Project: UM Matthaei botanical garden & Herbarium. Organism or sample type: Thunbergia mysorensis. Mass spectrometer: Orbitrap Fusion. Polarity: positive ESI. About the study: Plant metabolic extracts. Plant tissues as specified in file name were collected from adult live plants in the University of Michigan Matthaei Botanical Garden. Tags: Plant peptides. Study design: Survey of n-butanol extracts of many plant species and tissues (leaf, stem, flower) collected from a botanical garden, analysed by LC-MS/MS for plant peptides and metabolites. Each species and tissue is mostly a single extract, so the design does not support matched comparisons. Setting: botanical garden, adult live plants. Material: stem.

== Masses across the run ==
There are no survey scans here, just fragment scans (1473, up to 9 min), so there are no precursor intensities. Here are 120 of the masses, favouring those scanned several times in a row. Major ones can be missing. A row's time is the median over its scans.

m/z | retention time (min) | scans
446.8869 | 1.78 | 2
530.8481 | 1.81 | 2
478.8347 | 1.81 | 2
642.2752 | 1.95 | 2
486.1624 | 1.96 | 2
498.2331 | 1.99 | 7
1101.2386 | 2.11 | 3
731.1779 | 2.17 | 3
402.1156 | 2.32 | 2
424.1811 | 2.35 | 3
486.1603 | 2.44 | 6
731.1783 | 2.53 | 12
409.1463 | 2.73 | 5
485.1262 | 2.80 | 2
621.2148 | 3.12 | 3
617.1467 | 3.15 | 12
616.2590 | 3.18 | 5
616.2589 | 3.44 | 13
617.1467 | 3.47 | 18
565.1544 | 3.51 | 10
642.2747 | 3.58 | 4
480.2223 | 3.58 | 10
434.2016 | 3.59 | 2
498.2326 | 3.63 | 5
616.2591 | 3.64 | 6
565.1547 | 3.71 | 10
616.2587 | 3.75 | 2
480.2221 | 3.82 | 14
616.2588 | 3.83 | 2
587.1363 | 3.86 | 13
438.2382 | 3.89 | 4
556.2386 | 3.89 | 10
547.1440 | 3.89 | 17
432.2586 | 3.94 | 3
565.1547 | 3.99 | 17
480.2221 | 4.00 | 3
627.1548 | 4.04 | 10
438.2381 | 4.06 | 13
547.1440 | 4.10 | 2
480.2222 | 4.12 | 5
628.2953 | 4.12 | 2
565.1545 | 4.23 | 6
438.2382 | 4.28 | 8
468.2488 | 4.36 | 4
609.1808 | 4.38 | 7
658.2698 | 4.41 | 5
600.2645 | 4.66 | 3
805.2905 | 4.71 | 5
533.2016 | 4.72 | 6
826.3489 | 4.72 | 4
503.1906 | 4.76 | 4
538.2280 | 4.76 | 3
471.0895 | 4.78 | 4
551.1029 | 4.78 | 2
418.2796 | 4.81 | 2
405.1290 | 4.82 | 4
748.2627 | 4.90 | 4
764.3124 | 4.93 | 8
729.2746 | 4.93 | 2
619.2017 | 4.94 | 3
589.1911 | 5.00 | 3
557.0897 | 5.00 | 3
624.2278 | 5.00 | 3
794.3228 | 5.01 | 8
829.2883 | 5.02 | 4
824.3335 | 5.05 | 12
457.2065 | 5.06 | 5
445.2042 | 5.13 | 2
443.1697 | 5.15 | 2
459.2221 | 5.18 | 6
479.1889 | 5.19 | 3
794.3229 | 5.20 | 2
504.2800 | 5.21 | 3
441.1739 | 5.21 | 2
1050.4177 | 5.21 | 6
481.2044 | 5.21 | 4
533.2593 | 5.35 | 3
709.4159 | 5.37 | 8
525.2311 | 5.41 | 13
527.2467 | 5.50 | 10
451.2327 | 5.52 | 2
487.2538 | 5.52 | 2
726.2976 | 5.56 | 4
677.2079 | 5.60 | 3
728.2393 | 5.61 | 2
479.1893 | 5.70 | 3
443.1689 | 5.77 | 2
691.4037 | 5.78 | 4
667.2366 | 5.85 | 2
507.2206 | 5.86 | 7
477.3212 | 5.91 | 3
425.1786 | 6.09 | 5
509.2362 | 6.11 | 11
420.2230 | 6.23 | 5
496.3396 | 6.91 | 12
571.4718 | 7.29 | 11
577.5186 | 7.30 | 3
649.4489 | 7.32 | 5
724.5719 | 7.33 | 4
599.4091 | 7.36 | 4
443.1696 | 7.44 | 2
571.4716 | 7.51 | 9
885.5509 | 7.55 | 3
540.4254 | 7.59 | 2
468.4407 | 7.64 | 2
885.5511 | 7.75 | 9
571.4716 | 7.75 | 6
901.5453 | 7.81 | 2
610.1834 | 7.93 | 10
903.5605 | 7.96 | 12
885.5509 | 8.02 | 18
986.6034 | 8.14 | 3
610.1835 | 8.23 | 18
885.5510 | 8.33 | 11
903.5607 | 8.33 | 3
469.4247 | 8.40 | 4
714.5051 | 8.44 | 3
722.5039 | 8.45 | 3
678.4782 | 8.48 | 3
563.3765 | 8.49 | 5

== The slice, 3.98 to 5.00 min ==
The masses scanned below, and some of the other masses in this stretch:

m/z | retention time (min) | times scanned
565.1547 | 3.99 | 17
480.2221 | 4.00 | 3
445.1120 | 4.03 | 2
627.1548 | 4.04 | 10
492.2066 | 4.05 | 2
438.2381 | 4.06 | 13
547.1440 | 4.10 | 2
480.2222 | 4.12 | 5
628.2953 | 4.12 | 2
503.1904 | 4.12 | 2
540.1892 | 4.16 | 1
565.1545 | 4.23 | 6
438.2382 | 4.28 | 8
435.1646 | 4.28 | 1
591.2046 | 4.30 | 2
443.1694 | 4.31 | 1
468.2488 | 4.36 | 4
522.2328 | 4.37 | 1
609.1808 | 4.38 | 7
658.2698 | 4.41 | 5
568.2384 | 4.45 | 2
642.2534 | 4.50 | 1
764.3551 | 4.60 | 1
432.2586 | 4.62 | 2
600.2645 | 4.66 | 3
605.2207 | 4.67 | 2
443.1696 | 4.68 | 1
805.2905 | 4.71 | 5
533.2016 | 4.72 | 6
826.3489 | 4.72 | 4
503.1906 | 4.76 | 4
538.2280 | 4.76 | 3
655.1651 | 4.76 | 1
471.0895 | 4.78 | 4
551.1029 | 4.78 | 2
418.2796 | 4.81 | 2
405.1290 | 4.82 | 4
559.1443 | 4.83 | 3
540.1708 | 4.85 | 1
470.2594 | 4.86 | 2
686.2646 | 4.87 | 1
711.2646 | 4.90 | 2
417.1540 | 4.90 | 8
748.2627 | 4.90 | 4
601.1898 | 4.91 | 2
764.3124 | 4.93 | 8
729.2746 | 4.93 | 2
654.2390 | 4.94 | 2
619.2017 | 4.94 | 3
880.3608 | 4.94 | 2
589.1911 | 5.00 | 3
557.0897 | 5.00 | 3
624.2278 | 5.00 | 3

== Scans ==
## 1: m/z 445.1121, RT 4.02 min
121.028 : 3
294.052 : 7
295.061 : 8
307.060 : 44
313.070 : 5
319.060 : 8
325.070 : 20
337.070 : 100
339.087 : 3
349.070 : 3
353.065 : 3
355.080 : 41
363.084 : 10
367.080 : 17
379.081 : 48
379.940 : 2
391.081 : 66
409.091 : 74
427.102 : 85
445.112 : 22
Ion formula C22H21O10+; adduct and structure open.
Peak formulas, by exact mass:
445.112 = C22H21O10+ precursor
427.102 = C22H19O9+ loss of H2O
409.091 = C22H17O8+ loss of 2 H2O
391.081 = C22H15O7+ loss of 3 H2O
379.081 = C21H15O7+
367.080 = C20H15O7+ loss of C2H6O3
355.080 = C19H15O7+ loss of C3H6O3
337.070 = C19H13O6+
325.070 = C18H13O6+
319.060 = C19H11O5+
313.070 = C17H13O6+
307.060 = C18H11O5+
295.061 = C17H11O5+

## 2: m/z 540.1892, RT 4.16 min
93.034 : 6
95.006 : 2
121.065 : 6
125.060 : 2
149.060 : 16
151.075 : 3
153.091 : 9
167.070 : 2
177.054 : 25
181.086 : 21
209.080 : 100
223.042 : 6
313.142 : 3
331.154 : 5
Small ions: 121.065 C8H9O+, 93.034 C6H5O+. Formula: undetermined. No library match.

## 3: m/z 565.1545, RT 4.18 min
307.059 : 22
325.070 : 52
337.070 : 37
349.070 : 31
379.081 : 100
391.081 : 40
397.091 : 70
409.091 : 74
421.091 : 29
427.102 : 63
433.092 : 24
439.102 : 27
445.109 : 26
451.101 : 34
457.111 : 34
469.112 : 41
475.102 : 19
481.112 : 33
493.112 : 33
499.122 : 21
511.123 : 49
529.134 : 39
Ion formula C26H29O14+; adduct and structure open. Likely class: Flavonoids.
Peak formulas, by exact mass:
529.134 = C26H25O12+ loss of 2 H2O
511.123 = C26H23O11+ loss of 3 H2O
499.122 = C25H23O11+
493.112 = C26H21O10+
481.112 = C25H21O10+
475.102 = C26H19O9+
469.112 = C24H21O10+
457.111 = C23H21O10+
451.101 = C24H19O9+
439.102 = C23H19O9+
433.092 = C24H17O8+
427.102 = C22H19O9+
421.091 = C23H17O8+
397.091 = C21H17O8+
337.070 = C19H13O6+
325.070 = C18H13O6+
307.059 = C18H11O5+

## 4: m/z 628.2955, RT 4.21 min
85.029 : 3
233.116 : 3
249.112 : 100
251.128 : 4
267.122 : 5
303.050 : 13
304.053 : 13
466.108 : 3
Best ion formula, uncertain: C30H46NO13+. A better scan would help confirm this.
Peak formulas, by exact mass:
303.050 = C15H11O7+
267.122 = C14H19O5+
249.112 = C14H17O4+

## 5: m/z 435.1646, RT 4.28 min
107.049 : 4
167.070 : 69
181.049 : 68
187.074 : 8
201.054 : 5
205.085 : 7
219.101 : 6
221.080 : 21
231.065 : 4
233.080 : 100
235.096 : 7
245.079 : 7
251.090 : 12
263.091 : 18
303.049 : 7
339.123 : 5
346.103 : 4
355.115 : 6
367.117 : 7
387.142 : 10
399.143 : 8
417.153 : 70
Tentatively Ciwujiatone, COc1cc(C(=O)C2COC(c3cc(OC)c(O)c(OC)c3)C2CO)cc(OC)c1O or a related isomer (C22H26O9, [M+H]+). Likely class: Furanoid lignans.
Peak formulas, by exact mass:
417.153 = C22H25O8+ loss of H2O
399.143 = C22H23O7+ loss of 2 H2O
367.117 = C21H19O6+
339.123 = C20H19O5+
303.049 = C15H11O7+
263.091 = C14H15O5+
251.090 = C13H15O5+
235.096 = C13H15O4+
233.080 = C13H13O4+
231.065 = C13H11O4+
221.080 = C12H13O4+
219.101 = C13H15O3+
205.085 = C12H13O3+
201.054 = C12H9O3+
187.074 = C12H11O2+
181.049 = C9H9O4+
167.070 = C9H11O3+
107.049 = C7H7O+
Possible structures for C22H26O9 [M+H]+ (probability):
Ciwujiatone, COc1cc(C(=O)C2COC(c3cc(OC)c(O)c(OC)c3)C2CO)cc(OC)c1O: 0.38
COc1cc(C2OCC3C2COC3(O)c2cc(OC)c(O)c(OC)c2)cc(OC)c1O (in silico): 0.03
not listed: 0.59

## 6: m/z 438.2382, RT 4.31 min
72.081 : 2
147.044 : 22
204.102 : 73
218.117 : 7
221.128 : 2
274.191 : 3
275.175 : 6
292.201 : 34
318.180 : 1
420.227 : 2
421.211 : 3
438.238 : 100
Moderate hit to Dicoumaroyl Spermidine, O=C(C=Cc1ccc(O)cc1)NCCCCNCCCNC(=O)C=Cc1ccc(O)cc1; C25H31N3O4 as [M+H]+. The formula is firmer than the structure.
Peak formulas, by exact mass:
438.238 = C25H32N3O4+ precursor
421.211 = C25H29N2O4+ loss of NH3
420.227 = C25H30N3O3+ loss of H2O
292.201 = C16H26N3O2+
275.175 = C16H23N2O2+
274.191 = C16H24N3O+
221.128 = C12H17N2O2+
204.102 = C12H14NO2+
147.044 = C9H7O2+
72.081 = C4H10N+

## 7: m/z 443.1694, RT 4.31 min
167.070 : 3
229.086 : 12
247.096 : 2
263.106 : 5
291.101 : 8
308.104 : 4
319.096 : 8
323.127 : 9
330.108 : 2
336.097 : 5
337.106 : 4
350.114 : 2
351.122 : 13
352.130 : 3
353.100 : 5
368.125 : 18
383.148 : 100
Ion formula C24H27O8+; adduct and structure open.
Peak formulas, by exact mass:
383.148 = C22H23O6+ loss of C2H4O2
368.125 = C21H20O6+•
351.122 = C21H19O5+ loss of C3H8O3
323.127 = C20H19O4+
291.101 = C19H15O3+
263.106 = C18H15O2+
229.086 = C14H13O3+

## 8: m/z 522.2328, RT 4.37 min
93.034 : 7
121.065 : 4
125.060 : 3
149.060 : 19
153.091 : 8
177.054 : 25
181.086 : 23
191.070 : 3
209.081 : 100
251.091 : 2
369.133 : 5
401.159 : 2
Likely formula C26H32O10 ([M+NH4]+, ion C26H36NO10+).
Peak formulas, by exact mass:
209.081 = C11H13O4+
181.086 = C10H13O3+
177.054 = C10H9O3+
153.091 = C9H13O2+
149.060 = C9H9O2+
121.065 = C8H9O+
93.034 = C6H5O+

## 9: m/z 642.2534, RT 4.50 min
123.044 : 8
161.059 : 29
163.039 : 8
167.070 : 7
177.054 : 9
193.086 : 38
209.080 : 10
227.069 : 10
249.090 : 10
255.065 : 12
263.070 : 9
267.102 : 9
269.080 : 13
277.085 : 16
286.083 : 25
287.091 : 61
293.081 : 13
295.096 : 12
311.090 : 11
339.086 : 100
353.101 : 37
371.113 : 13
Likely formula C33H36O12 ([M+NH4]+, ion C33H40NO12+).
Peak formulas, by exact mass:
371.113 = C20H19O7+
353.101 = C20H17O6+
339.086 = C19H15O6+
311.090 = C18H15O5+
295.096 = C18H15O4+
293.081 = C18H13O4+
287.091 = C16H15O5+
286.083 = C16H14O5+•
277.085 = C18H13O3+
269.080 = C16H13O4+
267.102 = C17H15O3+
263.070 = C17H11O3+
255.065 = C15H11O4+
249.090 = C17H13O2+
209.080 = C11H13O4+
193.086 = C11H13O3+
177.054 = C10H9O3+
167.070 = C9H11O3+
163.039 = C9H7O3+
161.059 = C10H9O2+
123.044 = C7H7O2+

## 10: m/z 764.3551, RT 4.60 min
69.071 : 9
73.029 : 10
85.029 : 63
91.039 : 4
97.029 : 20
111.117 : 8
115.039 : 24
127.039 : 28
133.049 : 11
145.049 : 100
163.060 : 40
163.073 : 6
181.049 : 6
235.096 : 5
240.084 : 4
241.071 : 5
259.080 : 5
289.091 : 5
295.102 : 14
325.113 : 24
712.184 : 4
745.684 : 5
Best ion formula, uncertain: C31H58NO20+.
Peak formulas, by exact mass:
325.113 = C12H21O10+
295.102 = C11H19O9+
289.091 = C12H17O8+
241.071 = C11H13O6+
235.096 = C13H15O4+
181.049 = C9H9O4+
163.060 = C6H11O5+
145.049 = C6H9O4+
133.049 = C5H9O4+
127.039 = C6H7O3+
115.039 = C5H7O3+
111.117 = C8H15+
97.029 = C5H5O2+
91.039 = C3H7O3+
85.029 = C4H5O2+
73.029 = C3H5O2+
69.071 = C5H9+

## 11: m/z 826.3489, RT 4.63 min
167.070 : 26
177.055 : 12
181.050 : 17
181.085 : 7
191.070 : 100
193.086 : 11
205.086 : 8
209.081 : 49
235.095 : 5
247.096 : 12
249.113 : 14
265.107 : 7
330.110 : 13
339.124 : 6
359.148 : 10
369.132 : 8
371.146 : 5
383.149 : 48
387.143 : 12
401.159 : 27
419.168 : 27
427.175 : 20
Ion formula C39H56NO18+; adduct and structure open.
Peak formulas, by exact mass:
427.175 = C24H27O7+
419.168 = C32H21N+•
401.159 = C22H25O7+
387.143 = C21H23O7+
383.149 = C22H23O6+
369.132 = C21H21O6+
359.148 = C20H23O6+
339.124 = C20H19O5+
330.110 = C18H18O6+•
265.107 = C14H17O5+
249.113 = C14H17O4+
247.096 = C14H15O4+
209.081 = C11H13O4+
205.086 = C12H13O3+
193.086 = C11H13O3+
191.070 = C11H11O3+
181.085 = C10H13O3+
181.050 = C9H9O4+
177.055 = C10H9O3+
167.070 = C9H11O3+

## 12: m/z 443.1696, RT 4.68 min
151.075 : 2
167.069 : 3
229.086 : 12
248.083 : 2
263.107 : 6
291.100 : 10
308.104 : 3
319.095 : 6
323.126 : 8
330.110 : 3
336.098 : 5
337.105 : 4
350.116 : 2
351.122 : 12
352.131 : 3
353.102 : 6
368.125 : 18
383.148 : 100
Ion formula C24H27O8+; adduct and structure open.
Peak formulas, by exact mass:
383.148 = C22H23O6+ loss of C2H4O2
368.125 = C21H20O6+•
353.102 = C20H17O6+ loss of C4H10O2
351.122 = C21H19O5+ loss of C3H8O3
263.107 = C18H15O2+
229.086 = C14H13O3+

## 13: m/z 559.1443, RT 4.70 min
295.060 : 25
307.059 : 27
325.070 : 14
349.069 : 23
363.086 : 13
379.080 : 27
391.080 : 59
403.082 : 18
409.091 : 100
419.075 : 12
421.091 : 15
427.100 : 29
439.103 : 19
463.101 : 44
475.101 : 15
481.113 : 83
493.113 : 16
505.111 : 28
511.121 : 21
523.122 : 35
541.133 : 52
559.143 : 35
Ion formula C27H27O13+; adduct and structure open.
Peak formulas, by exact mass:
559.143 = C27H27O13+ precursor
541.133 = C27H25O12+ loss of H2O
523.122 = C27H23O11+ loss of 2 H2O
505.111 = C27H21O10+ loss of 3 H2O
493.113 = C26H21O10+
481.113 = C25H21O10+ loss of C2H6O3
475.101 = C26H19O9+
463.101 = C25H19O9+
439.103 = C23H19O9+
421.091 = C23H17O8+
409.091 = C22H17O8+
391.080 = C22H15O7+
379.080 = C21H15O7+
363.086 = C21H15O6+
325.070 = C18H13O6+
307.059 = C18H11O5+
295.060 = C17H11O5+

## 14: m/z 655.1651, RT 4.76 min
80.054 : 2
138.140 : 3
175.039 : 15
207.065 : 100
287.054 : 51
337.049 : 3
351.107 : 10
Ion formula C32H31O15+; adduct and structure open. Likely class: Flavonoids.
Peak formulas, by exact mass:
351.107 = C17H19O8+
287.054 = C15H11O6+
207.065 = C11H11O4+
175.039 = C10H7O3+

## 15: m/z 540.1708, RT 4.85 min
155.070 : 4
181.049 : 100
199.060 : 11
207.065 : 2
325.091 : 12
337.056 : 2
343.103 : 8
Likely formula C24H26O13 ([M+NH4]+, ion C24H30NO13+). Likely class: Tannins.
Peak formulas, by exact mass:
343.103 = C15H19O9+
325.091 = C15H17O8+
199.060 = C9H11O5+
181.049 = C9H9O4+
Possible structures for C24H26O13 [M+NH4]+ (probability):
COc1cc(C(=O)OCC2OC(Oc3ccccc3C3OC3C(=O)O)C(O)C(O)C2O)cc(OC)c1O (in silico): 0.06
COc1cc(C(=O)OCC2OC(Oc3ccc(C=CC(=O)O)cc3O)C(O)C(O)C2O)cc(OC)c1O (in silico): 0.04
not listed: 0.90

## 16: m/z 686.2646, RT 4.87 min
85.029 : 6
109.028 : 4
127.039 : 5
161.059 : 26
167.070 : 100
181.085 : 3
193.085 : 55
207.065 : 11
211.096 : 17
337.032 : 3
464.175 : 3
Likely formula C31H40O16 ([M+NH4]+, ion C31H44NO16+).
Peak formulas, by exact mass:
211.096 = C11H15O4+
207.065 = C11H11O4+
193.085 = C11H13O3+
167.070 = C9H11O3+
161.059 = C10H9O2+
127.039 = C6H7O3+
85.029 = C4H5O2+

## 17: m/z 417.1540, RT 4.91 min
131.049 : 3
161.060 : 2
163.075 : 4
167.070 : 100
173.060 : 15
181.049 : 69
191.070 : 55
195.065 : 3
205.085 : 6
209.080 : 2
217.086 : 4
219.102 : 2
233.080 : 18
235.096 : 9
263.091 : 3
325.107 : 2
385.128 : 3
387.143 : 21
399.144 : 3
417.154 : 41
Ion formula C22H25O8+; adduct and structure open. Likely class: Furanoid lignans.
Peak formulas, by exact mass:
417.154 = C22H25O8+ precursor
387.143 = C21H23O7+ loss of CH2O
235.096 = C13H15O4+
233.080 = C13H13O4+
205.085 = C12H13O3+
191.070 = C11H11O3+
181.049 = C9H9O4+
173.060 = C11H9O2+
167.070 = C9H11O3+

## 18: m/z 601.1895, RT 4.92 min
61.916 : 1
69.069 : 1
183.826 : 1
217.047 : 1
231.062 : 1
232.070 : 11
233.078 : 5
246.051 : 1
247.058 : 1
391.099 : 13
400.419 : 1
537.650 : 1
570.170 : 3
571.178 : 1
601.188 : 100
Best ion formula, uncertain: C28H34NaO13+. A better scan would help confirm this.
Peak formulas, by exact mass:
601.188 = C28H34NaO13+ precursor
571.178 = C27H32NaO12+ loss of CH2O
570.170 = C27H31NaO12+•
391.099 = C17H20NaO9+
247.058 = C11H12NaO5+
233.078 = C11H14NaO4+
232.070 = C11H13NaO4+•
217.047 = C10H10NaO4+
69.069 = C5H9+

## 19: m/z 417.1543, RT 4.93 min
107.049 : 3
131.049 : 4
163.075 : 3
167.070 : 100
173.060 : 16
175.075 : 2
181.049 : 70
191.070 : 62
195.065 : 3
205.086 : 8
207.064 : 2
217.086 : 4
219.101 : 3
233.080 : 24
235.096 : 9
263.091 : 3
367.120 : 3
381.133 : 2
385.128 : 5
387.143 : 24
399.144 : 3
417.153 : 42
Ion formula C22H25O8+; adduct and structure open. Likely class: Furanoid lignans.
Peak formulas, by exact mass:
417.153 = C22H25O8+ precursor
387.143 = C21H23O7+ loss of CH2O
385.128 = C21H21O7+ loss of CH4O
235.096 = C13H15O4+
233.080 = C13H13O4+
205.086 = C12H13O3+
191.070 = C11H11O3+
181.049 = C9H9O4+
173.060 = C11H9O2+
167.070 = C9H11O3+

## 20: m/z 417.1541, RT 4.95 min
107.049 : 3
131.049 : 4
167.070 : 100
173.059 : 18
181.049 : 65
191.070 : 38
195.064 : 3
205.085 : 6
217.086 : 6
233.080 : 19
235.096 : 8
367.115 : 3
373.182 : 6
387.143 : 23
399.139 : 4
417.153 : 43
Ion formula C22H25O8+; adduct and structure open. Likely class: Furanoid lignans.
Peak formulas, by exact mass:
417.153 = C22H25O8+ precursor
387.143 = C21H23O7+ loss of CH2O
235.096 = C13H15O4+
233.080 = C13H13O4+
217.086 = C13H13O3+
205.085 = C12H13O3+
191.070 = C11H11O3+
181.049 = C9H9O4+
173.059 = C11H9O2+
167.070 = C9H11O3+

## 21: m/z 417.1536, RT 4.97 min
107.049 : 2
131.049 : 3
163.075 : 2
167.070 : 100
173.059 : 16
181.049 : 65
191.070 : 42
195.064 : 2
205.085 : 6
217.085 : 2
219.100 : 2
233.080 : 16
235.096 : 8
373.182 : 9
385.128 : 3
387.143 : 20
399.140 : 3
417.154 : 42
Ion formula C22H25O8+; adduct and structure open.
Peak formulas, by exact mass:
417.154 = C22H25O8+ precursor
387.143 = C21H23O7+ loss of CH2O
235.096 = C13H15O4+
233.080 = C13H13O4+
205.085 = C12H13O3+
191.070 = C11H11O3+
181.049 = C9H9O4+
173.059 = C11H9O2+
167.070 = C9H11O3+

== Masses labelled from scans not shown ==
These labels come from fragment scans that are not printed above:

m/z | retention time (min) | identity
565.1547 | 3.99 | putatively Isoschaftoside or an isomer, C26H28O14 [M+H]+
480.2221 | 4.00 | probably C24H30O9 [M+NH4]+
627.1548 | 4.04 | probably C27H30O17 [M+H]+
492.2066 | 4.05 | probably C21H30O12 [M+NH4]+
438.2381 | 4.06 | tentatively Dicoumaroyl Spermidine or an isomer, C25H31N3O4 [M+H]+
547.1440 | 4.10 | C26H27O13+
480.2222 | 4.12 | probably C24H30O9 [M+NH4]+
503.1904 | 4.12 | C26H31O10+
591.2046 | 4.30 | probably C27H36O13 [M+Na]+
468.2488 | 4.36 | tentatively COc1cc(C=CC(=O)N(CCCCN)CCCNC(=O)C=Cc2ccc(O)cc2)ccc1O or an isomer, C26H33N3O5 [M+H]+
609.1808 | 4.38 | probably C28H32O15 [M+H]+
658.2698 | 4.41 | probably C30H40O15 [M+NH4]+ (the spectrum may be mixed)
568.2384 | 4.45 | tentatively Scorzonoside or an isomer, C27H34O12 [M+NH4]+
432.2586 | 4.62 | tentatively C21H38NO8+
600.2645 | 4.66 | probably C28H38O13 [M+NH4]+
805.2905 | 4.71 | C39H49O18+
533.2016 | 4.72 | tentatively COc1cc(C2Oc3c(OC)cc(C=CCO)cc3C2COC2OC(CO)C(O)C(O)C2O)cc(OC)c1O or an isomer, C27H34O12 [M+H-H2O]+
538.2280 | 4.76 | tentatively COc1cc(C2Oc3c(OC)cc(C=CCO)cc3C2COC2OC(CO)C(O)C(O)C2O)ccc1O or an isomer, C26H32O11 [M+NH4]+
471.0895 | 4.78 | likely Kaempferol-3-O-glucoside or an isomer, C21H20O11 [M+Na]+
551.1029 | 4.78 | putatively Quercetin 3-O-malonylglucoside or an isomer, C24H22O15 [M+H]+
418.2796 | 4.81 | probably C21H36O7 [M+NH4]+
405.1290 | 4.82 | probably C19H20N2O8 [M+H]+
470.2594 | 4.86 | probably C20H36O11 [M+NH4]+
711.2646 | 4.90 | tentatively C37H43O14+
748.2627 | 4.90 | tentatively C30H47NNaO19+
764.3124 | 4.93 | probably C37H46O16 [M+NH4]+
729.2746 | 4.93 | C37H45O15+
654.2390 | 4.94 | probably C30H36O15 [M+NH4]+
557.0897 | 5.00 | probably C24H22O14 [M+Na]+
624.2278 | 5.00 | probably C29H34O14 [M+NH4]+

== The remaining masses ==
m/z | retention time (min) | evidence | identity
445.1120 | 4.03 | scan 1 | C22H21O10+
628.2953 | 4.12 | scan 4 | tentatively C30H46NO13+
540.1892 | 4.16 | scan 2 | unknown
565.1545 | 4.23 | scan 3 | C26H29O14+
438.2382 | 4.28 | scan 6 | tentatively Dicoumaroyl Spermidine or an isomer, C25H31N3O4 [M+H]+
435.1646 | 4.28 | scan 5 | tentatively Ciwujiatone or an isomer, C22H26O9 [M+H]+
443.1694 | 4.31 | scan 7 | C24H27O8+
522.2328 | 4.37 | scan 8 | probably C26H32O10 [M+NH4]+
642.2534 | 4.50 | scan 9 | probably C33H36O12 [M+NH4]+
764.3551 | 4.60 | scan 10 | tentatively C31H58NO20+
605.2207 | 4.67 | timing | probably [M+Na]+ of the molecule that gives 600.2645 (C28H38O13)
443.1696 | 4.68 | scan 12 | C24H27O8+
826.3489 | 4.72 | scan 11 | C39H56NO18+
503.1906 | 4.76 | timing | probably [M+H-H2O]+ of the molecule that gives 538.2280 (C26H32O11)
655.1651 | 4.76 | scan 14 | C32H31O15+
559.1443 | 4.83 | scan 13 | C27H27O13+
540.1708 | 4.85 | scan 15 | probably C24H26O13 [M+NH4]+
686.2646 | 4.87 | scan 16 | probably C31H40O16 [M+NH4]+
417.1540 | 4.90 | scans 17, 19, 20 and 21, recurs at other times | C22H25O8+ (perhaps background, or a peak's tail)
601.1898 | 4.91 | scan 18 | tentatively C28H34NaO13+
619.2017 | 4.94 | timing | probably [M+H-H2O]+ of the molecule that gives 654.2390 (C30H36O15)
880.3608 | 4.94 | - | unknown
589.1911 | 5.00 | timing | probably [M+H-H2O]+ of the molecule that gives 624.2278 (C29H34O14)

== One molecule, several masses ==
- At 4.66 min, 2 masses probably come from one molecule, C28H38O13: 600.2645 [M+NH4]+ and 605.2207 [M+Na]+.
- At 4.76 min, 2 masses probably come from one molecule, tentatively COc1cc(C2Oc3c(OC)cc(C=CCO)cc3C2COC2OC(CO)C(O)C(O)C2O)ccc1O or an isomer (C26H32O11): 538.2280 [M+NH4]+ and 503.1906 [M+H-H2O]+.
- At 4.94 min, 2 masses probably come from one molecule, C30H36O15: 654.2390 [M+NH4]+ and 619.2017 [M+H-H2O]+.
- At 5.00 min, 2 masses probably come from one molecule, C29H34O14: 624.2278 [M+NH4]+ and 589.1911 [M+H-H2O]+.